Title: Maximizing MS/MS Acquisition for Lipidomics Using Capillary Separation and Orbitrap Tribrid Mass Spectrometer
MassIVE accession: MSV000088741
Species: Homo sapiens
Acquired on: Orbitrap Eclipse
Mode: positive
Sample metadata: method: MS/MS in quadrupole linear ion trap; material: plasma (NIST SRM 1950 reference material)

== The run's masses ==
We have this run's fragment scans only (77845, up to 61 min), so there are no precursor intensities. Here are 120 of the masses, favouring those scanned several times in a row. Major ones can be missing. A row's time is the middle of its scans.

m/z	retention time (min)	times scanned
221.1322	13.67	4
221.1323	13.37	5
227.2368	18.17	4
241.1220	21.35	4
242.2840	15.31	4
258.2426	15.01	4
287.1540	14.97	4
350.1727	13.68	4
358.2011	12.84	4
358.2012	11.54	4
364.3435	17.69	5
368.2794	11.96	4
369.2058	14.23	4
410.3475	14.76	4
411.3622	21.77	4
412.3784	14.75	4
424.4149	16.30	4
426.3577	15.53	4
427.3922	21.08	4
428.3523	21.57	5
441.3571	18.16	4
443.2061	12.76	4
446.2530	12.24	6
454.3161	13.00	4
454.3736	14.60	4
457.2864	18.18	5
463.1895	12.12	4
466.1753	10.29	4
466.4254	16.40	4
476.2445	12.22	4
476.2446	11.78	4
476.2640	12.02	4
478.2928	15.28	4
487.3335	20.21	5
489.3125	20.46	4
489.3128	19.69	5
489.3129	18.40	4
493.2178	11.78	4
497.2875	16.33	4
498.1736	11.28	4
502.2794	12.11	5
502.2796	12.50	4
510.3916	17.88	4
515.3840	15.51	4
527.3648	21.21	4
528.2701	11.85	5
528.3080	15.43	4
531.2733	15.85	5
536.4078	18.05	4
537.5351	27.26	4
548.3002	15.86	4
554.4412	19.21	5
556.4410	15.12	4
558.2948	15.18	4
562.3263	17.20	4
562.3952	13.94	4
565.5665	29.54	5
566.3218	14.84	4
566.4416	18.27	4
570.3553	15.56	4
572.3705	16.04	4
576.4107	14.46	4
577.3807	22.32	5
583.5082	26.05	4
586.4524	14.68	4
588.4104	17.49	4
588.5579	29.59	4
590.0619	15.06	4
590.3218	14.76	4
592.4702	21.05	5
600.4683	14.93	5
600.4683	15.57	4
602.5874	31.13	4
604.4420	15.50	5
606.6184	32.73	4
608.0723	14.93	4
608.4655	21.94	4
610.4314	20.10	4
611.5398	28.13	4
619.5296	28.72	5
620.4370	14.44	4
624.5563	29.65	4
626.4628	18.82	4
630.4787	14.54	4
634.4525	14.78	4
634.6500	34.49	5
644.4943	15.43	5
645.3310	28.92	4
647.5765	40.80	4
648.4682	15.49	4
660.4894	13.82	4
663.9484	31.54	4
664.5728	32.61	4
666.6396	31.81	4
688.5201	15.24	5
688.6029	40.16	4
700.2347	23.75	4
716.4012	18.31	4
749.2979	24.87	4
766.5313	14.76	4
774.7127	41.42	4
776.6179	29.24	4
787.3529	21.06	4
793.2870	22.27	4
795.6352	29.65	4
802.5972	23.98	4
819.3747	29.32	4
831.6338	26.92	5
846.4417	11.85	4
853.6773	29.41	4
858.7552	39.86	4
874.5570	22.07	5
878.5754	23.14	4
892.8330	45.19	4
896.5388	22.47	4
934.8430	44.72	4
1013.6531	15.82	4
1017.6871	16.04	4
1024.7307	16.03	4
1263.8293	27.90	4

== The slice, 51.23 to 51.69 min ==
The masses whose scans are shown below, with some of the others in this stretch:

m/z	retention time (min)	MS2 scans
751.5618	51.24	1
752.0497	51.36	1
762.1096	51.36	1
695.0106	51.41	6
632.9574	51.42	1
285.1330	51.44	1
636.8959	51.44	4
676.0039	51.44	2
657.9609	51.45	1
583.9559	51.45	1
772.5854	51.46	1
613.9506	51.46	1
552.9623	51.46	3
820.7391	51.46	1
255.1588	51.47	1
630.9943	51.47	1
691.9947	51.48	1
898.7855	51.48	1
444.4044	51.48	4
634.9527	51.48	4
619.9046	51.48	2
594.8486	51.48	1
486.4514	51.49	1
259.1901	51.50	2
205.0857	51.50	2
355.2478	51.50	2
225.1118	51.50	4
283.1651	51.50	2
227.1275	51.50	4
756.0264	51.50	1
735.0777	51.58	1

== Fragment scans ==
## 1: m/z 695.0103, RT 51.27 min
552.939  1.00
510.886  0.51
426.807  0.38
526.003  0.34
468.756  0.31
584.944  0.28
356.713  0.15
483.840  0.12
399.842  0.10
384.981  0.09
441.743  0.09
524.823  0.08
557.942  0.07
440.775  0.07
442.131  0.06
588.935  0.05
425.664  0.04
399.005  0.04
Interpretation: Likely inorganic or metal-containing ion.

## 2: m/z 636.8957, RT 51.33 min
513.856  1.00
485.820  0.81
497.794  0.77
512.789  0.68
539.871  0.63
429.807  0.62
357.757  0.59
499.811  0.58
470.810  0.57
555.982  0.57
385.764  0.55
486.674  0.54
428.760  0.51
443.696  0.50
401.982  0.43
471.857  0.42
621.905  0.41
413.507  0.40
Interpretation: Likely inorganic or metal-containing ion.

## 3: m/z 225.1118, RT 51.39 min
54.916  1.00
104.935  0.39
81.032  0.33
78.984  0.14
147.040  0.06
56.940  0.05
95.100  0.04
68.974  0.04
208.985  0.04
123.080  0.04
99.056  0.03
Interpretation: Ion formula C12H17O4+; adduct and structure open. This scan alone may not settle the call.

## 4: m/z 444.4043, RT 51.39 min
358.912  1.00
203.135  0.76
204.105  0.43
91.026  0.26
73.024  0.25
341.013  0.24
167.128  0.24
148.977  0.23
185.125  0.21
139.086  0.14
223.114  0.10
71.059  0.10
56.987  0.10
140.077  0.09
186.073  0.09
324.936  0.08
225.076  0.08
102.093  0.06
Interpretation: Ion formula C26H54NO4+; adduct and structure open. This scan alone may not settle the call. Much of the strong signal is not assigned to this ion.

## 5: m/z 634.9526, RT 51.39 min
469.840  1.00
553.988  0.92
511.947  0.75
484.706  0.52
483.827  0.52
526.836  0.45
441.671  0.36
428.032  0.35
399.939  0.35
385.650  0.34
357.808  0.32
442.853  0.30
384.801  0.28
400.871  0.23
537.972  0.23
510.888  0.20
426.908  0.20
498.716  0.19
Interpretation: Likely inorganic or metal-containing ion.

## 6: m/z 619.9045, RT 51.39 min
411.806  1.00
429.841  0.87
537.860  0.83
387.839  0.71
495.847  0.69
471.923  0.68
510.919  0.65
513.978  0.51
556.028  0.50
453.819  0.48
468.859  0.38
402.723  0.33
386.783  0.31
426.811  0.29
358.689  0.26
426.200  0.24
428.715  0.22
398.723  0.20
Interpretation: Likely inorganic or metal-containing ion.

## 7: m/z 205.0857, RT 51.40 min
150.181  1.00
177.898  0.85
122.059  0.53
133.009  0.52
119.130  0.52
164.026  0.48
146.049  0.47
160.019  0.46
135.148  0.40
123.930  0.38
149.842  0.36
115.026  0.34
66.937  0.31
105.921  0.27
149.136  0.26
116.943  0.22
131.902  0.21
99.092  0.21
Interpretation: No confident match or formula.

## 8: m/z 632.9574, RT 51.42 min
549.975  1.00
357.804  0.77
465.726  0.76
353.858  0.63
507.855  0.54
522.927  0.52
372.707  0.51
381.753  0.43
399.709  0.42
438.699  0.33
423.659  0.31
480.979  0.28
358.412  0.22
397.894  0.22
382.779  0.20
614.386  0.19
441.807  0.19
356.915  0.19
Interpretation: Likely inorganic or metal-containing ion.

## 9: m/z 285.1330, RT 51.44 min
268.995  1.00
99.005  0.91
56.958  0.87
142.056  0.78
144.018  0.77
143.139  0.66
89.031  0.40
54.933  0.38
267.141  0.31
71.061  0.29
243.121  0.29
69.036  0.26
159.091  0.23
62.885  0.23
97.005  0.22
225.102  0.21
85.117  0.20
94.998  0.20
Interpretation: Precursor loses C2H2O to 243.121.

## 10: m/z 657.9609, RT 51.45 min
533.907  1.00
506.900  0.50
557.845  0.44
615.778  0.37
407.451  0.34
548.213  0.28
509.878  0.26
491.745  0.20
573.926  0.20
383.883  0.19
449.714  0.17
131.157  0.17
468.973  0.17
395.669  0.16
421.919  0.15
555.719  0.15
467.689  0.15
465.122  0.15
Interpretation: Likely inorganic or metal-containing ion.

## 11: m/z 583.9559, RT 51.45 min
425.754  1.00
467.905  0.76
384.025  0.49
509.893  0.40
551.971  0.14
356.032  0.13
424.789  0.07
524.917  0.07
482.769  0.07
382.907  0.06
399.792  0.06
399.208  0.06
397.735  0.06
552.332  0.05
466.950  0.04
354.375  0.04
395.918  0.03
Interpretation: Likely inorganic or metal-containing ion.

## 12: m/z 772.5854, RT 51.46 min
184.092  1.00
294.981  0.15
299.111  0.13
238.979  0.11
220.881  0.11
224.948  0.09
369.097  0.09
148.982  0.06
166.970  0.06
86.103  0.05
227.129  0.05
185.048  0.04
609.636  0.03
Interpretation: Tentative composition C43H83NO8P+. Much of the strong signal is not assigned to this ion.

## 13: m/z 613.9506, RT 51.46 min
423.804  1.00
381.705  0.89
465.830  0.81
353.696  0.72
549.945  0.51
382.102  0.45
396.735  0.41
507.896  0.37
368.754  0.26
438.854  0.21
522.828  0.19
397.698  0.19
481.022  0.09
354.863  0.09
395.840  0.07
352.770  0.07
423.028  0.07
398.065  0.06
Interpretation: Likely inorganic or metal-containing ion.

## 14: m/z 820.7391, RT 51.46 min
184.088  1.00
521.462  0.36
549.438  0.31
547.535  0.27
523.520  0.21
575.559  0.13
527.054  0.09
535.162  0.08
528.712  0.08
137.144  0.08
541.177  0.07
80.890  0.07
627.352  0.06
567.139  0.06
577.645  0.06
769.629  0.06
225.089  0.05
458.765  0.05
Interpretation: Tentative composition C51H98NO6+.
Fragment ions:
  184.088 = C13H12O+•
  549.438 = C33H59NO5+•

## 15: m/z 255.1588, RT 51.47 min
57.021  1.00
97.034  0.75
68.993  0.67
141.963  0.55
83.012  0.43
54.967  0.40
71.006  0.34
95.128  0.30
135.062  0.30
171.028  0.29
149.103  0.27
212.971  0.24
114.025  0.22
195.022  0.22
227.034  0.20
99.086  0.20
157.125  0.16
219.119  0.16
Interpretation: Unassigned.

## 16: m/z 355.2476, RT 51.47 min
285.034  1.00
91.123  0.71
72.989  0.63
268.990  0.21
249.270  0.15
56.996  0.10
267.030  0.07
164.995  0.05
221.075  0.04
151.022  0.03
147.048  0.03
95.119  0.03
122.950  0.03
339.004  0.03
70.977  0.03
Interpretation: Likely siloxane background ion. This scan alone may not settle the call.

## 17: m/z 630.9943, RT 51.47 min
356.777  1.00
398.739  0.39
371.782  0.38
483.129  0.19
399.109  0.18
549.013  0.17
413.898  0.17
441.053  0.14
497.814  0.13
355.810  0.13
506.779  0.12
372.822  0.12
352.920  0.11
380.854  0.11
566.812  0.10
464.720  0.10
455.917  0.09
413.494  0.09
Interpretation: Likely inorganic or metal-containing ion.

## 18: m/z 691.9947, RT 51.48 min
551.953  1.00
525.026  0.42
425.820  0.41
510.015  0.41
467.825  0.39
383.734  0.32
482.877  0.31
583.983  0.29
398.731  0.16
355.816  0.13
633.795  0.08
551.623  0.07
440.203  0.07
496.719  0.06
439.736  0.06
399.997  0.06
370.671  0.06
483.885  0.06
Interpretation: Likely inorganic or metal-containing ion.

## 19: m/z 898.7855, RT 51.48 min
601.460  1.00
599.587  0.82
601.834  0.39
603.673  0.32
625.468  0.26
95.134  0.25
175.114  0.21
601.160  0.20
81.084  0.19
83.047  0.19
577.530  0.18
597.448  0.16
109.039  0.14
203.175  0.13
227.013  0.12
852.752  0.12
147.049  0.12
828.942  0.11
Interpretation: Tentative composition C57H104NO6+. Much of the strong signal is not assigned to this ion.

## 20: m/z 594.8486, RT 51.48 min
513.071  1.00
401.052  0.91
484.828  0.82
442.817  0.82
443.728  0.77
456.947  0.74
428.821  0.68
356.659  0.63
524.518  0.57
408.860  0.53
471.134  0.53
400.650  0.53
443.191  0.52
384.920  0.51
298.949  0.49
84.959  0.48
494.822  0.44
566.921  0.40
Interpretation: Likely inorganic or metal-containing ion.

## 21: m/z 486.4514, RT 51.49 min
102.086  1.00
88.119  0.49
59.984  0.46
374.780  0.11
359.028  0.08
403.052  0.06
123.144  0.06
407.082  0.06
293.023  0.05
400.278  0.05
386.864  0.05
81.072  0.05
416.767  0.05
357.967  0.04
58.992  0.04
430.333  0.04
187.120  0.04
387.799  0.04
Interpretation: Tentative composition C29H60NO4+. Much of the strong signal is not assigned to this ion.

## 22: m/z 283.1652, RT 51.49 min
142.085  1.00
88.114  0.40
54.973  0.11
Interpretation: Tentative composition C14H23N2O4+. This scan alone may not settle the call.
Fragment ions:
  142.085 = C7H12NO2+ loss of C7H11NO2

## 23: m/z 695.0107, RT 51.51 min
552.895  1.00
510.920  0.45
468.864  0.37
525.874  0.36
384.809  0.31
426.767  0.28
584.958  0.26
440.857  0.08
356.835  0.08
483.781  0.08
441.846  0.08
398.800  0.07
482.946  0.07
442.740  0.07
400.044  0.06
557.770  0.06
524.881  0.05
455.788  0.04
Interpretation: Likely inorganic or metal-containing ion.

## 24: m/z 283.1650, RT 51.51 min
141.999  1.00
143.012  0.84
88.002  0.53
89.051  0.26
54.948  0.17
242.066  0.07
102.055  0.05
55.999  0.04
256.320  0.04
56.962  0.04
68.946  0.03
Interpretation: Tentative composition C14H23N2O4+. This scan alone may not settle the call. Much of the strong signal is not assigned to this ion.

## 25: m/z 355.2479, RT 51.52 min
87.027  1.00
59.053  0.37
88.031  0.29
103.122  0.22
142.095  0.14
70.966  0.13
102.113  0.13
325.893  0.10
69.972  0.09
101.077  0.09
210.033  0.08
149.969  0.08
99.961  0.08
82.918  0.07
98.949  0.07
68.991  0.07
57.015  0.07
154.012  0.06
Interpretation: Tentative composition C20H35O5+. This ion alone may not settle the call.

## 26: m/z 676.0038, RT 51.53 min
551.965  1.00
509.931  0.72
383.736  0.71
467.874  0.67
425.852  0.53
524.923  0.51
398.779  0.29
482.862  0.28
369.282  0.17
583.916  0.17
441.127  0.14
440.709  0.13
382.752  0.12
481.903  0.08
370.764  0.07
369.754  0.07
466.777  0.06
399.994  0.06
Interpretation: Likely inorganic or metal-containing ion.

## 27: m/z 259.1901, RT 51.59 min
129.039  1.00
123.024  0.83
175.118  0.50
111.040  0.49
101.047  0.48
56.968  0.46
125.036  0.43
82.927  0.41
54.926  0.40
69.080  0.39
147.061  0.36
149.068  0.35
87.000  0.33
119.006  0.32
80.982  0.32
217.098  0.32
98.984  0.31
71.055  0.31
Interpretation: Unknown.

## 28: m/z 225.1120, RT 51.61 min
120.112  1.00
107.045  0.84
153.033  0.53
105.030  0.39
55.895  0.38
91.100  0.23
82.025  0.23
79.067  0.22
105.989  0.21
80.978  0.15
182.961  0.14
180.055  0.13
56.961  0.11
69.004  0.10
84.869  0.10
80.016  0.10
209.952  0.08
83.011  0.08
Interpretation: Ion formula C12H17O4+; adduct and structure open. This scan alone may not settle the call. Much of the strong signal is not assigned to this ion.

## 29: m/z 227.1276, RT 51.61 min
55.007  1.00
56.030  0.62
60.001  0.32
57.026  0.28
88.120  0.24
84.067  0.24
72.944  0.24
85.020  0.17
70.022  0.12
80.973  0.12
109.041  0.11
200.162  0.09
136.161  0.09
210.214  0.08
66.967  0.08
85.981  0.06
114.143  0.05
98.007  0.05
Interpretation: Ion formula C12H19O4+; adduct and structure open. This scan alone may not settle the call. Much of the strong signal is not assigned to this ion.

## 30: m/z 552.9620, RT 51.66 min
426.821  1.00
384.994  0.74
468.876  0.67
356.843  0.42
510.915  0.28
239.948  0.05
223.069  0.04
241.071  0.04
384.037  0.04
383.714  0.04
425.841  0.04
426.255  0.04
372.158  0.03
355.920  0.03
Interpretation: Likely inorganic or metal-containing ion.

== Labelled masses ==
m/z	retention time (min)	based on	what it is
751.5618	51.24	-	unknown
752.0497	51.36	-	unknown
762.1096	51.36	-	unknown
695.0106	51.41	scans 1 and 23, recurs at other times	probably an inorganic or metal-containing ion (perhaps background, or a peak's tail)
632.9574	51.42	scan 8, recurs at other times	probably an inorganic or metal-containing ion (perhaps background, or a peak's tail)
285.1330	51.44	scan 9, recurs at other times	unknown (perhaps background, or a peak's tail)
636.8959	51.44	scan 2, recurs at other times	probably an inorganic or metal-containing ion (perhaps background, or a peak's tail)
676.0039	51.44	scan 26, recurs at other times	probably an inorganic or metal-containing ion (perhaps background, or a peak's tail)
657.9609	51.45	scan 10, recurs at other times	probably an inorganic or metal-containing ion (perhaps background, or a peak's tail)
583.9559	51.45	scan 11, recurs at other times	probably an inorganic or metal-containing ion (perhaps background, or a peak's tail)
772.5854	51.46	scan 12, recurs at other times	tentatively C43H83NO8P+ (the spectrum may be mixed) (perhaps background, or a peak's tail)
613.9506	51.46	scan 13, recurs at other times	probably an inorganic or metal-containing ion (perhaps background, or a peak's tail)
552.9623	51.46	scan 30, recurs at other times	probably an inorganic or metal-containing ion (perhaps background, or a peak's tail)
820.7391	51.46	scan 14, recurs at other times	tentatively C51H98NO6+ (perhaps background, or a peak's tail)
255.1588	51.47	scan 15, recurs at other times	unknown (perhaps background, or a peak's tail)
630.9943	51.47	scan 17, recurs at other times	probably an inorganic or metal-containing ion (perhaps background, or a peak's tail)
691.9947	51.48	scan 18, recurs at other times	probably an inorganic or metal-containing ion (perhaps background, or a peak's tail)
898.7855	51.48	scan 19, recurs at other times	tentatively C57H104NO6+ (the spectrum may be mixed) (perhaps background, or a peak's tail)
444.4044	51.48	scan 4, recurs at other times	probably C26H54NO4+ (the spectrum may be mixed) (perhaps background, or a peak's tail)
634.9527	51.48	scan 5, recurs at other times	probably an inorganic or metal-containing ion (perhaps background, or a peak's tail)
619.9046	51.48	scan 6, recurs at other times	probably an inorganic or metal-containing ion (perhaps background, or a peak's tail)
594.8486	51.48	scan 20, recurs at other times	probably an inorganic or metal-containing ion (perhaps background, or a peak's tail)
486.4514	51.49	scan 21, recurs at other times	tentatively C29H60NO4+ (the spectrum may be mixed) (perhaps background, or a peak's tail)
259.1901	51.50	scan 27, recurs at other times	unknown (perhaps background, or a peak's tail)
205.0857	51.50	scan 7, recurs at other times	unknown (perhaps background, or a peak's tail)
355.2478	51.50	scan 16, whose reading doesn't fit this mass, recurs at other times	unknown (perhaps background, or a peak's tail)
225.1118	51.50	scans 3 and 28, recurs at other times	probably C12H17O4+ (perhaps background, or a peak's tail)
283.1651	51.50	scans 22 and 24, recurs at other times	tentatively C14H23N2O4+ (perhaps background, or a peak's tail)
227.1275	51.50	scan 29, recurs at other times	probably C12H19O4+ (the spectrum may be mixed) (perhaps background, or a peak's tail)
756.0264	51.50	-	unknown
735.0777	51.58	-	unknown